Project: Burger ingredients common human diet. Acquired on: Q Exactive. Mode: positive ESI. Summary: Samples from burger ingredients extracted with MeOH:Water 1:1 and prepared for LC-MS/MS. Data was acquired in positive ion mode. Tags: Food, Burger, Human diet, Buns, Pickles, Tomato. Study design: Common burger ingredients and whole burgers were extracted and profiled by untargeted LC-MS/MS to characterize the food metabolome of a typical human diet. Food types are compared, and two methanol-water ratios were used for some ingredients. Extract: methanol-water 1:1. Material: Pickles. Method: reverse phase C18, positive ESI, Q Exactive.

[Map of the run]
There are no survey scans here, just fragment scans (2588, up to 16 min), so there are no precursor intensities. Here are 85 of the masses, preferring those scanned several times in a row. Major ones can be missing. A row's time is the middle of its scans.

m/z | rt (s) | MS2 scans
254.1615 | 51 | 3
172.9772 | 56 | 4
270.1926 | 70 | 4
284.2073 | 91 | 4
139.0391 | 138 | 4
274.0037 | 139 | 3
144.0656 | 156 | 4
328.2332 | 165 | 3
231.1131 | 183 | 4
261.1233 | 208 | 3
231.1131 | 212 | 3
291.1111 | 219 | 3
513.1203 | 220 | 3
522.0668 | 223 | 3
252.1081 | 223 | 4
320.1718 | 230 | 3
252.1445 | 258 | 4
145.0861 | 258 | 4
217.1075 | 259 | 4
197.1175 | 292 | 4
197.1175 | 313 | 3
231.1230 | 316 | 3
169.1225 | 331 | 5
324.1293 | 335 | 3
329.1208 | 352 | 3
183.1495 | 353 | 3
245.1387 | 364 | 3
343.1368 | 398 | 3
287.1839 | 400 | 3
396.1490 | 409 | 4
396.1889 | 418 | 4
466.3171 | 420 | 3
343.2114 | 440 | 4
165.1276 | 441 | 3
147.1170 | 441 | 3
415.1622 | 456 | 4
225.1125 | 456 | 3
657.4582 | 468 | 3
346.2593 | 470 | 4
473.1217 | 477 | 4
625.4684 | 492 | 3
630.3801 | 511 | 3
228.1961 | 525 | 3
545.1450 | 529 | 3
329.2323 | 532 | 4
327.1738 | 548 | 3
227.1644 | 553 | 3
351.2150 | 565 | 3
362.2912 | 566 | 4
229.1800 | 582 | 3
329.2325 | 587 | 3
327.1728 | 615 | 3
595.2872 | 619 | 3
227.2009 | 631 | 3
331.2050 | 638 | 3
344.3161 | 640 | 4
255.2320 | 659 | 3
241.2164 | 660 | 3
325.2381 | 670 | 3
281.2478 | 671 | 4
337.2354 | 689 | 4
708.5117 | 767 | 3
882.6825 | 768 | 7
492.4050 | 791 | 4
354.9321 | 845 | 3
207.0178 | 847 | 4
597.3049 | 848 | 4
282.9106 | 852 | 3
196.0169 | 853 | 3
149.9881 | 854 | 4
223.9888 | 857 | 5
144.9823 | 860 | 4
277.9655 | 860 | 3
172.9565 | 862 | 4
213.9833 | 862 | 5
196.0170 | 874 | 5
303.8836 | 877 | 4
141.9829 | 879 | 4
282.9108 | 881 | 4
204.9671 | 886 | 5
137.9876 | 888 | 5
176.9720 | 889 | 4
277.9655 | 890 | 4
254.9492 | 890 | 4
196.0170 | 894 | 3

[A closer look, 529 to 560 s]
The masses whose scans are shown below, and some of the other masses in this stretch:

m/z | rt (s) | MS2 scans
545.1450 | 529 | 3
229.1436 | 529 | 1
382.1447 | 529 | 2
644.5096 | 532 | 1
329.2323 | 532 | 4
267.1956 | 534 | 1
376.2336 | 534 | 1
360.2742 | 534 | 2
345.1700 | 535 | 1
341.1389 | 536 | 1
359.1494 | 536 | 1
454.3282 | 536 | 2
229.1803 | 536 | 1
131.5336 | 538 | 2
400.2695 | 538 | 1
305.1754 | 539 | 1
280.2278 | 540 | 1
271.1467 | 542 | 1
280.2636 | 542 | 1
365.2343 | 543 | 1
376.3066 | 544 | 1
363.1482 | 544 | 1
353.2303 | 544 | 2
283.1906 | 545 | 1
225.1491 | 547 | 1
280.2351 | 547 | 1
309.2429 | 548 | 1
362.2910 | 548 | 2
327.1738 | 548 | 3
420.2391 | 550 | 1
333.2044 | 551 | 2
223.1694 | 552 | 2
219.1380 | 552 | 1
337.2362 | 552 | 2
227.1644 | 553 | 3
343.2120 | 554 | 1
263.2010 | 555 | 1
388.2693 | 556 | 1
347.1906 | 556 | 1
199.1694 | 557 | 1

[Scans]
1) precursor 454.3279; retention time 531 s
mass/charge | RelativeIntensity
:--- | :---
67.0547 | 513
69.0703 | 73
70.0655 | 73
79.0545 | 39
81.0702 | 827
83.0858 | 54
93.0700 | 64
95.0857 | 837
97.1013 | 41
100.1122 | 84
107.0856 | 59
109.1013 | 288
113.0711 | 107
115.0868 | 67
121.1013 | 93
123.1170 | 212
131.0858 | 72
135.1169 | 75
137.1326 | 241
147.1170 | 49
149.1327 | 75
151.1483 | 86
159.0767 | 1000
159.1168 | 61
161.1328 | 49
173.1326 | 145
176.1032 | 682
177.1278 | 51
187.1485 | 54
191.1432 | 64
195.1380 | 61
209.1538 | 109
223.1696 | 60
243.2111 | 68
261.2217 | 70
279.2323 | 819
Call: Tentative composition C24H44N3O5+.
Peaks: 67.0547: C5H7+; 69.0703: C5H9+; 70.0655: C4H8N+; 81.0702: C6H9+; 83.0858: C6H11+; 93.0700: C7H9+; 95.0857: C7H11+; 97.1013: C7H13+; 100.1122: C6H14N+; 107.0856: C8H11+; 109.1013: C8H13+; 113.0711: C5H9N2O+; 115.0868: C5H11N2O+; 123.1170: C9H15+; 131.0858: C10H11+; 137.1326: C10H17+; 147.1170: C11H15+; 149.1327: C11H17+; 151.1483: C11H19+; 159.0767: C6H11N2O3+; 159.1168: C12H15+; 161.1328: C12H17+; 173.1326: C13H17+; 176.1032: C6H14N3O3+; 177.1278: C12H17O+; 187.1485: C14H19+; 191.1432: C13H19O+; 195.1380: C12H19O2+; 209.1538: C13H21O2+; 223.1696: C14H23O2+; 243.2111: C18H27+; 261.2217: C18H29O+; 279.2323: C18H31O2+

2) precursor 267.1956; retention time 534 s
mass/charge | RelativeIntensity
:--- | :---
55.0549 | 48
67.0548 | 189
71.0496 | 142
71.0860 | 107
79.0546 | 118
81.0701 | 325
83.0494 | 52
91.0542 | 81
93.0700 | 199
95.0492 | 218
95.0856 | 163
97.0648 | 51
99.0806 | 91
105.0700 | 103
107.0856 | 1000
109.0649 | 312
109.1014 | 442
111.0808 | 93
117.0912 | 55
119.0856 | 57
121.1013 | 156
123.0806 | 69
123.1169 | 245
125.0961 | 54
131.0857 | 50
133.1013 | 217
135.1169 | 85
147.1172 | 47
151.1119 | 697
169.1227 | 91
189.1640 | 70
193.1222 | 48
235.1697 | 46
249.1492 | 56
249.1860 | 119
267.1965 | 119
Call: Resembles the [M+H]+ spectrum of FA 18:3;O (m/z 295.2268); the precursor differs by -C2H4. That gives C16H26O3 ([M+H]+). Likely change: C2H4 fewer (chain two carbons shorter). The link is tentative.
Peaks: 55.0549: C4H7+; 67.0548: C5H7+; 71.0496: C4H7O+; 71.0860: C5H11+; 79.0546: C6H7+; 81.0701: C6H9+; 83.0494: C5H7O+; 91.0542: C7H7+; 93.0700: C7H9+; 95.0492: C6H7O+; 95.0856: C7H11+; 97.0648: C6H9O+; 99.0806: C6H11O+; 105.0700: C8H9+; 107.0856: C8H11+; 109.0649: C7H9O+; 109.1014: C8H13+; 111.0808: C7H11O+; 119.0856: C9H11+; 123.0806: C8H11O+; 123.1169: C9H15+; 125.0961: C8H13O+; 131.0857: C10H11+; 147.1172: C11H15+; 151.1119: C10H15O+; 249.1860: C16H25O2+ loss of H2O; 267.1965: C16H27O3+ (precursor)

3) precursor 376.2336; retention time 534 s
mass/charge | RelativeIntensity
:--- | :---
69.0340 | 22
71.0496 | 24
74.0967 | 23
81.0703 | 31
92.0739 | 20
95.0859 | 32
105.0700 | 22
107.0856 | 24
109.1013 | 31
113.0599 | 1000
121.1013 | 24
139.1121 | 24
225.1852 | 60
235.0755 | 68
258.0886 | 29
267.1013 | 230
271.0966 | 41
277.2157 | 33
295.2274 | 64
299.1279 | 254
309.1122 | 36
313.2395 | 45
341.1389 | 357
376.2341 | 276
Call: Tentative composition C18H34NO7+. The call may need more than this one scan.
Peaks: 113.0599: C6H9O2+; 225.1852: C14H25O2+; 376.2341: C18H34NO7+ (precursor)

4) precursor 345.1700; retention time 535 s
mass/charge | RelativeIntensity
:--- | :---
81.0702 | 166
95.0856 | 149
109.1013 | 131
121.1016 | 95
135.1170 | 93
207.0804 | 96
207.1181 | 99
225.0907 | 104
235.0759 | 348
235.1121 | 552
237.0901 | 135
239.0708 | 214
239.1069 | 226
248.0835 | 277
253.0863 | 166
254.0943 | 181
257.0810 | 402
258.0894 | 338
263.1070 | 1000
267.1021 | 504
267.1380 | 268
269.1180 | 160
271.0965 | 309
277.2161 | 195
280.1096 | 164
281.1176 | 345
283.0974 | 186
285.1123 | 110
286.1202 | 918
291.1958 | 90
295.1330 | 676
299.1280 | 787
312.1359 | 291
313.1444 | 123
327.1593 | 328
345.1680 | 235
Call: Composition C20H25O5+; not identified further. Class: Benzene and substituted derivatives.
Peaks: 81.0702: C6H9+; 95.0856: C7H11+; 109.1013: C8H13+; 225.0907: C15H13O2+; 235.1121: C17H15O+; 239.1069: C16H15O2+; 248.0835: C17H12O2+•; 254.0943: C16H14O3+•; 257.0810: C15H13O4+ loss of C5H12O; 258.0894: C15H14O4+•; 263.1070: C18H15O2+; 267.1021: C17H15O3+; 267.1380: C18H19O2+ loss of C2H6O3; 269.1180: C17H17O3+ loss of C3H8O2; 271.0965: C16H15O4+ loss of C4H10O; 280.1096: C18H16O3+•; 281.1176: C18H17O3+; 283.0974: C17H15O4+; 285.1123: C17H17O4+ loss of C3H8O; 286.1202: C17H18O4+•; 295.1330: C19H19O3+; 299.1280: C18H19O4+ loss of C2H6O; 312.1359: C19H20O4+•; 313.1444: C19H21O4+ loss of CH4O; 327.1593: C20H23O4+ loss of H2O; 345.1680: C20H25O5+ (precursor)

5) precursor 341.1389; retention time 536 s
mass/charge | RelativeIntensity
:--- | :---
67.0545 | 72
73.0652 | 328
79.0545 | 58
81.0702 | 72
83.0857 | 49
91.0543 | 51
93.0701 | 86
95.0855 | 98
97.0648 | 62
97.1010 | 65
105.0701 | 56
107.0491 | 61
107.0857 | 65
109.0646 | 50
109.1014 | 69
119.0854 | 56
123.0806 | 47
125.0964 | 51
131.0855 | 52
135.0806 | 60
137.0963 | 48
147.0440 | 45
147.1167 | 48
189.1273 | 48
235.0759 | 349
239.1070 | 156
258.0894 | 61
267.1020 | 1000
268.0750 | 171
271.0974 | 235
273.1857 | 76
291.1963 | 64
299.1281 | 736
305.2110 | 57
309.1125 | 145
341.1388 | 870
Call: Composition C20H21O5+; not identified further.
Peaks: 67.0545: C5H7+; 73.0652: C4H9O+; 79.0545: C6H7+; 81.0702: C6H9+; 83.0857: C6H11+; 91.0543: C7H7+; 93.0701: C7H9+; 95.0855: C7H11+; 97.0648: C6H9O+; 97.1010: C7H13+; 105.0701: C8H9+; 107.0491: C7H7O+; 107.0857: C8H11+; 109.0646: C7H9O+; 109.1014: C8H13+; 119.0854: C9H11+; 123.0806: C8H11O+; 125.0964: C8H13O+; 131.0855: C10H11+; 135.0806: C9H11O+; 137.0963: C9H13O+; 147.0440: C9H7O2+; 147.1167: C11H15+; 189.1273: C13H17O+; 235.0759: C16H11O2+; 239.1070: C16H15O2+; 267.1020: C17H15O3+ loss of C3H6O2; 271.0974: C16H15O4+ loss of C4H6O; 299.1281: C18H19O4+ loss of C2H2O; 309.1125: C19H17O4+ loss of CH4O; 341.1388: C20H21O5+ (precursor)

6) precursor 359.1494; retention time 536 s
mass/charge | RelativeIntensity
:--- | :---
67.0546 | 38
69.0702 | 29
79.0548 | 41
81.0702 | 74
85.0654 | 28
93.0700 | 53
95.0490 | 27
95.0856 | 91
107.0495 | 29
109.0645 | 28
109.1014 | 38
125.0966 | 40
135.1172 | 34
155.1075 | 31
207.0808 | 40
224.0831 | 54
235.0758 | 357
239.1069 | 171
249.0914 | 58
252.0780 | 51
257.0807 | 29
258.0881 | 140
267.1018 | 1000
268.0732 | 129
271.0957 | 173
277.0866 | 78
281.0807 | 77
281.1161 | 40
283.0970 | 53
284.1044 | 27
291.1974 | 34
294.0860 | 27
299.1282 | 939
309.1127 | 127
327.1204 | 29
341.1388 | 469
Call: C20H23O6+; most likely C20H22O6 as [M+H]+. No structure assigned.
Peaks: 79.0548: C6H7+; 81.0702: C6H9+; 93.0700: C7H9+; 95.0856: C7H11+; 125.0966: C8H13O+; 239.1069: C16H15O2+; 249.0914: C17H13O2+; 258.0881: C15H14O4+•; 267.1018: C17H15O3+ loss of C3H8O3; 268.0732: C16H12O4+•; 271.0957: C16H15O4+ loss of C4H8O2; 277.0866: C18H13O3+; 281.0807: C17H13O4+; 283.0970: C17H15O4+ loss of C3H8O2; 299.1282: C18H19O4+ loss of C2H4O2; 309.1127: C19H17O4+; 341.1388: C20H21O5+ loss of H2O
Structure candidates for C20H22O6 [M+H]+, most likely first: 0.10 COc1cc(CC2CO2)cc(-c2cc(CC3CO3)cc(OC)c2O)c1O; 0.10 COc1cc(C=CCO)cc(-c2cc(C=CCO)cc(OC)c2O)c1O; 0.80 none of these

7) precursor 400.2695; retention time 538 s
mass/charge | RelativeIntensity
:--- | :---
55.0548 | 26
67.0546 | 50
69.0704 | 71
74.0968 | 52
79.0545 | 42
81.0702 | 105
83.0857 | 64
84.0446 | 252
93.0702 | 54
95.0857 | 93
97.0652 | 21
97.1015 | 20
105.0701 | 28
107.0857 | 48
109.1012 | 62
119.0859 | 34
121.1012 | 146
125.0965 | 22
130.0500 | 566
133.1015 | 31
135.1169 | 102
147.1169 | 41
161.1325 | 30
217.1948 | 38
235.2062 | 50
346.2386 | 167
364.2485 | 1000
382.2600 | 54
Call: Composition C21H38NO6+; not identified further.
Peaks: 67.0546: C5H7+; 69.0704: C5H9+; 74.0968: C4H12N+; 79.0545: C6H7+; 81.0702: C6H9+; 83.0857: C6H11+; 84.0446: C4H6NO+; 93.0702: C7H9+; 95.0857: C7H11+; 107.0857: C8H11+; 109.1012: C8H13+; 130.0500: C5H8NO3+; 147.1169: C11H15+; 235.2062: C16H27O+; 346.2386: C21H32NO3+ loss of 3 H2O; 364.2485: C21H34NO4+ loss of 2 H2O; 382.2600: C21H36NO5+ loss of H2O
Structure candidates for C21H37NO6 [M+H]+, most likely first: 0.04 O=C(O)C1CCC(=O)N1C(=O)CCCCCCCCCCCCCC(O)CO (in silico); 0.04 CCCCCCC(O)C(O)CCCCCCCC(=O)N1C(=O)CCC1C(=O)O (in silico); 0.03 O=C(O)C1CCC(=O)N1C(=O)CCCCCCCCC(O)CCCCCCO (in silico); 0.89 none of these

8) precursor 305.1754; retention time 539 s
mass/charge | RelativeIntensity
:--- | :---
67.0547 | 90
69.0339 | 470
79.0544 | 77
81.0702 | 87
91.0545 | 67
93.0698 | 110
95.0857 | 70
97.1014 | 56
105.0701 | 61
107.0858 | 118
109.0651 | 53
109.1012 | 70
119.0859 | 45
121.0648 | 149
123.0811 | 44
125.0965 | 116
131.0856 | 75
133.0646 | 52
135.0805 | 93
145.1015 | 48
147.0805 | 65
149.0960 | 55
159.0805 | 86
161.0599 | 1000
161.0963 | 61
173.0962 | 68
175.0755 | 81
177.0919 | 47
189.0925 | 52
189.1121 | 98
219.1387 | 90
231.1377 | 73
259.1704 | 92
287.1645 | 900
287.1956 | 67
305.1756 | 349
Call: Composition C18H25O4+; not identified further.
Peaks: 67.0547: C5H7+; 69.0339: C4H5O+; 79.0544: C6H7+; 81.0702: C6H9+; 91.0545: C7H7+; 93.0698: C7H9+; 95.0857: C7H11+; 97.1014: C7H13+; 105.0701: C8H9+; 107.0858: C8H11+; 109.0651: C7H9O+; 109.1012: C8H13+; 119.0859: C9H11+; 121.0648: C8H9O+; 123.0811: C8H11O+; 125.0965: C8H13O+; 131.0856: C10H11+; 133.0646: C9H9O+; 135.0805: C9H11O+; 145.1015: C11H13+; 147.0805: C10H11O+; 149.0960: C10H13O+; 159.0805: C11H11O+; 161.0599: C10H9O2+; 161.0963: C11H13O+; 173.0962: C12H13O+; 175.0755: C11H11O2+; 177.0919: C11H13O2+; 189.1121: C9H17O4+; 219.1387: C14H19O2+ loss of C4H6O2; 231.1377: C15H19O2+ loss of C3H6O2; 259.1704: C17H23O2+ loss of CH2O2; 287.1645: C18H23O3+ loss of H2O; 305.1756: C18H25O4+ (precursor)

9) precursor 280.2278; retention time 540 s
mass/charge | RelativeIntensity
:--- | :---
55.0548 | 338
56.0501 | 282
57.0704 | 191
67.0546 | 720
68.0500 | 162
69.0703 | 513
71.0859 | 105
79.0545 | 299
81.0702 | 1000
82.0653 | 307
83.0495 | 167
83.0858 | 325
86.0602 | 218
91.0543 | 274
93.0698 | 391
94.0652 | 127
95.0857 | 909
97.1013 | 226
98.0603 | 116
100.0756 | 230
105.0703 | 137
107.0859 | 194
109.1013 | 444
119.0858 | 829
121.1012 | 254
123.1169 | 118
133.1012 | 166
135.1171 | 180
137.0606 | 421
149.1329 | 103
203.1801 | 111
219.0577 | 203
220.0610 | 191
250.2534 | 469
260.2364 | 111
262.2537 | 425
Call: Tentative composition C17H30NO2+.
Peaks: 55.0548: C4H7+; 56.0501: C3H6N+; 57.0704: C4H9+; 67.0546: C5H7+; 68.0500: C4H6N+; 69.0703: C5H9+; 71.0859: C5H11+; 79.0545: C6H7+; 81.0702: C6H9+; 82.0653: C5H8N+; 83.0495: C5H7O+; 83.0858: C6H11+; 86.0602: C4H8NO+; 91.0543: C7H7+; 93.0698: C7H9+; 94.0652: C6H8N+; 95.0857: C7H11+; 97.1013: C7H13+; 98.0603: C5H8NO+; 100.0756: C5H10NO+; 105.0703: C8H9+; 107.0859: C8H11+; 109.1013: C8H13+; 119.0858: C9H11+; 123.1169: C9H15+; 137.0606: C8H9O2+; 149.1329: C11H17+; 203.1801: C15H23+ loss of C2H7NO2

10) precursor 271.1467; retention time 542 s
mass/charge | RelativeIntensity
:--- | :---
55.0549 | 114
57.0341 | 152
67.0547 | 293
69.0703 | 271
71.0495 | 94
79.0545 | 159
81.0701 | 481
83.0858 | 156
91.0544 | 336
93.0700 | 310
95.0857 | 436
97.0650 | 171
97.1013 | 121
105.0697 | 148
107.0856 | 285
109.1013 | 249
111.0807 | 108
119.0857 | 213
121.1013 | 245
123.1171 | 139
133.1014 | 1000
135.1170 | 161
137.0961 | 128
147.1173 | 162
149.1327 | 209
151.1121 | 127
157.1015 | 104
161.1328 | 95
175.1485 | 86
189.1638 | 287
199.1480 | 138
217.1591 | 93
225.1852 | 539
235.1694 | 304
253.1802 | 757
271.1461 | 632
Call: Neutral losses: HCl to 235.1694. By mass alone: 161.1328 C12H17+, 157.1015 C12H13+, 151.1121 C10H15O+, 149.1327 C11H17+, 147.1173 C11H15+, 137.0961 C9H13O+, 123.1171 C9H15+, 119.0857 C9H11+, 111.0807 C7H11O+, 109.1013 C8H13+, 107.0856 C8H11+, 105.0697 C8H9+, 97.1013 C7H13+, 97.0650 C6H9O+, 95.0857 C7H11+, 93.0700 C7H9+, 91.0544 C7H7+, 83.0858 C6H11+, 81.0701 C6H9+, 79.0545 C6H7+, 71.0495 C4H7O+, 69.0703 C5H9+, 67.0547 C5H7+, 57.0341 C3H5O+, 55.0549 C4H7+.

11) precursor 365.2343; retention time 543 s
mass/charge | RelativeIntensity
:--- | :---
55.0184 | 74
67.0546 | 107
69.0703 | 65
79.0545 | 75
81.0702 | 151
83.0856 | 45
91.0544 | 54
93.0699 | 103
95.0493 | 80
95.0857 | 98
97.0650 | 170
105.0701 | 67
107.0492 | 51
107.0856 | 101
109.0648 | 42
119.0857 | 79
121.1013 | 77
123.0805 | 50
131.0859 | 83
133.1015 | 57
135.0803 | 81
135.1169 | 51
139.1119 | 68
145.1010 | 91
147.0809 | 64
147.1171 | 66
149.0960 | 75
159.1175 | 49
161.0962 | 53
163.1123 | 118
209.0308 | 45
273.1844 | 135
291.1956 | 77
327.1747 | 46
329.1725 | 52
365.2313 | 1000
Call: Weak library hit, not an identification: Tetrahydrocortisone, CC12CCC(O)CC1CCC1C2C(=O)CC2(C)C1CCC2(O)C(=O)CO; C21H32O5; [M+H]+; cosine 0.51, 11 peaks. Tentative formulas, best first: C22H29N4O+ 0.36. By mass alone: 163.1123 C11H15O+, 159.1175 C12H15+, 147.1171 C11H15+, 145.1010 C11H13+, 139.1119 C9H15O+, 135.0803 C9H11O+, 131.0859 C10H11+, 123.0805 C8H11O+, 119.0857 C9H11+, 109.0648 C7H9O+, 107.0856 C8H11+, 107.0492 C7H7O+, 105.0701 C8H9+, 97.0650 C6H9O+, 95.0857 C7H11+, 95.0493 C6H7O+, 93.0699 C7H9+, 91.0544 C7H7+, 83.0856 C6H11+, 81.0702 C6H9+, 79.0545 C6H7+, 69.0703 C5H9+, 67.0546 C5H7+, 55.0184 C3H3O+.

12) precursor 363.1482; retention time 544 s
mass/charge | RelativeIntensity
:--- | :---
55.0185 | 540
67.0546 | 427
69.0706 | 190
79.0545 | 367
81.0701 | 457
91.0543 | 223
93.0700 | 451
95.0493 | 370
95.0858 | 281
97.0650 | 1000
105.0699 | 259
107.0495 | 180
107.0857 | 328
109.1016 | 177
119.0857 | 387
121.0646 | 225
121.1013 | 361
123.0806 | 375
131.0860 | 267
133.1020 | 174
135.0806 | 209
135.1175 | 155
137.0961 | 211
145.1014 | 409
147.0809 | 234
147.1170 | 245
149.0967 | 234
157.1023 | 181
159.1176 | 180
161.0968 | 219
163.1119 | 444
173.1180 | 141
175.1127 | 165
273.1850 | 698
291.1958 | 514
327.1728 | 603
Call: Neutral losses: HCl to 327.1728. By mass alone: 173.1180 C9H17O3+, 163.1119 C11H15O+, 159.1176 C12H15+, 149.0967 C10H13O+, 147.1170 C11H15+, 145.1014 C11H13+, 137.0961 C9H13O+, 135.0806 C9H11O+, 131.0860 C10H11+, 123.0806 C8H11O+, 121.0646 C8H9O+, 119.0857 C9H11+, 109.1016 C8H13+, 107.0857 C8H11+, 107.0495 C7H7O+, 105.0699 C8H9+, 97.0650 C6H9O+, 95.0858 C7H11+, 95.0493 C6H7O+, 93.0700 C7H9+, 91.0543 C7H7+, 81.0701 C6H9+, 79.0545 C6H7+, 69.0706 C5H9+, 67.0546 C5H7+, 55.0185 C3H3O+.

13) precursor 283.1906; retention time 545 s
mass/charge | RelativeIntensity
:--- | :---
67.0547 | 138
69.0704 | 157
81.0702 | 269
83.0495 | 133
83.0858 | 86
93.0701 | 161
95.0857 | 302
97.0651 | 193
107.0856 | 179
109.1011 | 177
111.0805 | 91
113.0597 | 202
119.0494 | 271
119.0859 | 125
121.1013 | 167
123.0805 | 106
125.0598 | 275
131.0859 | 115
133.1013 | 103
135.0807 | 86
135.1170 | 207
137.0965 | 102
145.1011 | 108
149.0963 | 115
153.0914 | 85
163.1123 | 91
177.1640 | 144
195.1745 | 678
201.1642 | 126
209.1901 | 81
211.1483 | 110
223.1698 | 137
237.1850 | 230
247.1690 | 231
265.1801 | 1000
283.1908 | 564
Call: Composition C16H27O4+; not identified further.
Peaks: 67.0547: C5H7+; 69.0704: C5H9+; 81.0702: C6H9+; 83.0495: C5H7O+; 83.0858: C6H11+; 93.0701: C7H9+; 95.0857: C7H11+; 97.0651: C6H9O+; 107.0856: C8H11+; 109.1011: C8H13+; 111.0805: C7H11O+; 113.0597: C6H9O2+; 119.0494: C8H7O+; 119.0859: C9H11+; 123.0805: C8H11O+; 125.0598: C7H9O2+; 131.0859: C10H11+; 135.0807: C9H11O+; 137.0965: C9H13O+; 145.1011: C11H13+; 149.0963: C10H13O+; 153.0914: C9H13O2+; 163.1123: C11H15O+; 177.1640: C13H21+; 195.1745: C13H23O+ loss of C3H4O3; 201.1642: C15H21+; 209.1901: C14H25O+ loss of C2H2O3; 211.1483: C16H19+; 223.1698: C14H23O2+ loss of C2H4O2; 237.1850: C15H25O2+ loss of CH2O2; 247.1690: C16H23O2+ loss of 2 H2O; 265.1801: C16H25O3+ loss of H2O; 283.1908: C16H27O4+ (precursor)

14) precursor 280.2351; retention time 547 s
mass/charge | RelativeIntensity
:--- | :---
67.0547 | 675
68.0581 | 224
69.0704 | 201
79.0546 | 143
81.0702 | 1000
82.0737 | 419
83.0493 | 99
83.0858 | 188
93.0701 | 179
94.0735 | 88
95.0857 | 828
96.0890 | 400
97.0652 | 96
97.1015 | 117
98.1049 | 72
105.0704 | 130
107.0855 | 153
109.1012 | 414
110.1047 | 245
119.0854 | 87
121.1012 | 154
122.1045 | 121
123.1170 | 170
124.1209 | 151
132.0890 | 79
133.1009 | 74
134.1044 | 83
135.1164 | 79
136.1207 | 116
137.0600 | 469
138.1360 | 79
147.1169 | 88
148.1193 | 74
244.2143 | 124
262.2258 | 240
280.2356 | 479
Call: Composition C18H31O2+; not identified further. Class: Fatty Acyls. What was isolated is the M+1 isotope of that ion.

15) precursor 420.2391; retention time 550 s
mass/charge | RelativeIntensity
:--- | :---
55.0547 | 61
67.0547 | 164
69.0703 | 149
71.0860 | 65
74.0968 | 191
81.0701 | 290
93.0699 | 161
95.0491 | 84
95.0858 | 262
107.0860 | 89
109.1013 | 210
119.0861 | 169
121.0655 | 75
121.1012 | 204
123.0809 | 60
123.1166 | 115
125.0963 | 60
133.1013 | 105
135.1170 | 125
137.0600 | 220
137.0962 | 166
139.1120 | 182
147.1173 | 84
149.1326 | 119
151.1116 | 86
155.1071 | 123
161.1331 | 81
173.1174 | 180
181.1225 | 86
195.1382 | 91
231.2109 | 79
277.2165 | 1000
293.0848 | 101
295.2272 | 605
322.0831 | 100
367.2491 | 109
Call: Tentative composition C23H34NO6+.
Peaks: 55.0547: C4H7+; 67.0547: C5H7+; 69.0703: C5H9+; 71.0860: C5H11+; 81.0701: C6H9+; 93.0699: C7H9+; 95.0491: C6H7O+; 95.0858: C7H11+; 107.0860: C8H11+; 109.1013: C8H13+; 119.0861: C9H11+; 121.0655: C8H9O+; 123.0809: C8H11O+; 123.1166: C9H15+; 125.0963: C8H13O+; 137.0600: C8H9O2+; 137.0962: C9H13O+; 139.1120: C9H15O+; 147.1173: C11H15+; 149.1326: C11H17+; 151.1116: C10H15O+; 155.1071: C9H15O2+; 161.1331: C12H17+; 173.1174: C9H17O3+; 181.1225: C11H17O2+; 195.1382: C12H19O2+; 231.2109: C17H27+; 277.2165: C18H29O2+; 295.2272: C18H31O3+

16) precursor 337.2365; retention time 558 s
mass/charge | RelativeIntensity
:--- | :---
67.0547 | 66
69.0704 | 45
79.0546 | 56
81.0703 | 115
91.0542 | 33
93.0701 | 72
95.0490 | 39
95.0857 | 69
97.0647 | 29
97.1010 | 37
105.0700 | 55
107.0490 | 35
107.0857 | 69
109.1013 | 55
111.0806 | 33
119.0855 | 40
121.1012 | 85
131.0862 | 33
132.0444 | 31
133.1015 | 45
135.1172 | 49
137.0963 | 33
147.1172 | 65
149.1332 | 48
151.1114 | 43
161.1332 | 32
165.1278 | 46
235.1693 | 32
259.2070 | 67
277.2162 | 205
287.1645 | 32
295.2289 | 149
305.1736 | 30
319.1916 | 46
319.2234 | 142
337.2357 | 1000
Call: Neutral losses: C2H4O2 to 277.2162. By mass alone: 165.1278 C11H17O+, 161.1332 C12H17+, 149.1332 C11H17+, 147.1172 C11H15+, 137.0963 C9H13O+, 131.0862 C10H11+, 119.0855 C9H11+, 111.0806 C7H11O+, 109.1013 C8H13+, 107.0857 C8H11+, 107.0490 C7H7O+, 105.0700 C8H9+, 97.1010 C7H13+, 97.0647 C6H9O+, 95.0857 C7H11+, 95.0490 C6H7O+, 93.0701 C7H9+, 91.0542 C7H7+, 81.0703 C6H9+, 79.0546 C6H7+, 69.0704 C5H9+, 67.0547 C5H7+.

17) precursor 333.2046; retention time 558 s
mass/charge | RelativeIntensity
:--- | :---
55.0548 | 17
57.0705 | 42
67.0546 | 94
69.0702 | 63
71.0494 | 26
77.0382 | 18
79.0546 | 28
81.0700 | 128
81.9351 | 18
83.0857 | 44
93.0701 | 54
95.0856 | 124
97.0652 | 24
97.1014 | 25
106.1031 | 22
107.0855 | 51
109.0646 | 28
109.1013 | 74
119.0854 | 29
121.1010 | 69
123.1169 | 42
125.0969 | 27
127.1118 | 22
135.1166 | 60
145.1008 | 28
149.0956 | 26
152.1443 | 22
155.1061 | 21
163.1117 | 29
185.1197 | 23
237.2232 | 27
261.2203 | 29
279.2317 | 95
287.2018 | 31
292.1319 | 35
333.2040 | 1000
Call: Composition C18H30NaO4+; not identified further. Another ion of the same compound would help confirm this.
Peaks: 55.0548: C4H7+; 57.0705: C4H9+; 67.0546: C5H7+; 69.0702: C5H9+; 71.0494: C4H7O+; 77.0382: C6H5+; 79.0546: C6H7+; 81.0700: C6H9+; 83.0857: C6H11+; 93.0701: C7H9+; 95.0856: C7H11+; 97.0652: C6H9O+; 97.1014: C7H13+; 107.0855: C8H11+; 109.0646: C7H9O+; 109.1013: C8H13+; 119.0854: C9H11+; 123.1169: C9H15+; 125.0969: C8H13O+; 127.1118: C8H15O+; 145.1008: C11H13+; 149.0956: C10H13O+; 155.1061: C9H15O2+; 163.1117: C11H15O+; 261.2203: C16H30NaO+ loss of C2O3; 333.2040: C18H30NaO4+ (precursor)

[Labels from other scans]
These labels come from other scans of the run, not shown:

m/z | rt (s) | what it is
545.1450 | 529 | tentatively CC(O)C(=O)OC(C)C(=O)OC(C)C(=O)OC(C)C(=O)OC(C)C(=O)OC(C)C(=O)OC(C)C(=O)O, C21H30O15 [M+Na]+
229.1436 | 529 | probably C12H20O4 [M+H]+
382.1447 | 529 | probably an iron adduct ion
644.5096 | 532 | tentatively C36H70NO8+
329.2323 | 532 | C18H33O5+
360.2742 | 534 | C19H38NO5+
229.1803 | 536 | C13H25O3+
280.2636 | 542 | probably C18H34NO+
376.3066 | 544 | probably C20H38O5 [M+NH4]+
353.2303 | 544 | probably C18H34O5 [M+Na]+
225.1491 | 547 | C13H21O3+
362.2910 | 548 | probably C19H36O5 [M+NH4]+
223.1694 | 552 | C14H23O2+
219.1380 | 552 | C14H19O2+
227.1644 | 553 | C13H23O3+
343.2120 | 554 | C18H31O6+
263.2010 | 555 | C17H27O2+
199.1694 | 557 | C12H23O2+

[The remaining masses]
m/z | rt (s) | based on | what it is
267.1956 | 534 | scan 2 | probably C16H26O3 [M+H]+
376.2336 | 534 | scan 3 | tentatively C18H34NO7+
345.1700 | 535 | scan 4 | C20H25O5+
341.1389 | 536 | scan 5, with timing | probably [M+H-H2O]+ of the molecule that gives 359.1494 (C20H22O6)
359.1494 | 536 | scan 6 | probably C20H22O6 [M+H]+
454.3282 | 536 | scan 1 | tentatively C24H44N3O5+
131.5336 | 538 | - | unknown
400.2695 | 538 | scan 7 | C21H38NO6+
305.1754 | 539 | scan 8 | C18H25O4+
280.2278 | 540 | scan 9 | tentatively C17H30NO2+
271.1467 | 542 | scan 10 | unknown
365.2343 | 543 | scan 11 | unknown
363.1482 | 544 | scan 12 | unknown
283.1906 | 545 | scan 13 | C16H27O4+
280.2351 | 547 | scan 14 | perhaps an isotope peak of C18H31O2+
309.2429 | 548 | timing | probably [M+H-2H2O]+ of the molecule that gives 362.2910 (C19H36O5)
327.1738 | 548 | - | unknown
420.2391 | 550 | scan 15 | tentatively C23H34NO6+
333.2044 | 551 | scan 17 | probably C18H30NaO4+
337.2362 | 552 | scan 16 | unknown
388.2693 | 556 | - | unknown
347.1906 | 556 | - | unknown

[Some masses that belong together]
- At 536 s, 2 masses probably come from one molecule, C20H22O6: 359.1494 [M+H]+ and 341.1389 [M+H-H2O]+.
- At 548 s, 2 masses probably come from one molecule, C19H36O5: 362.2910 [M+NH4]+ and 309.2429 [M+H-2H2O]+.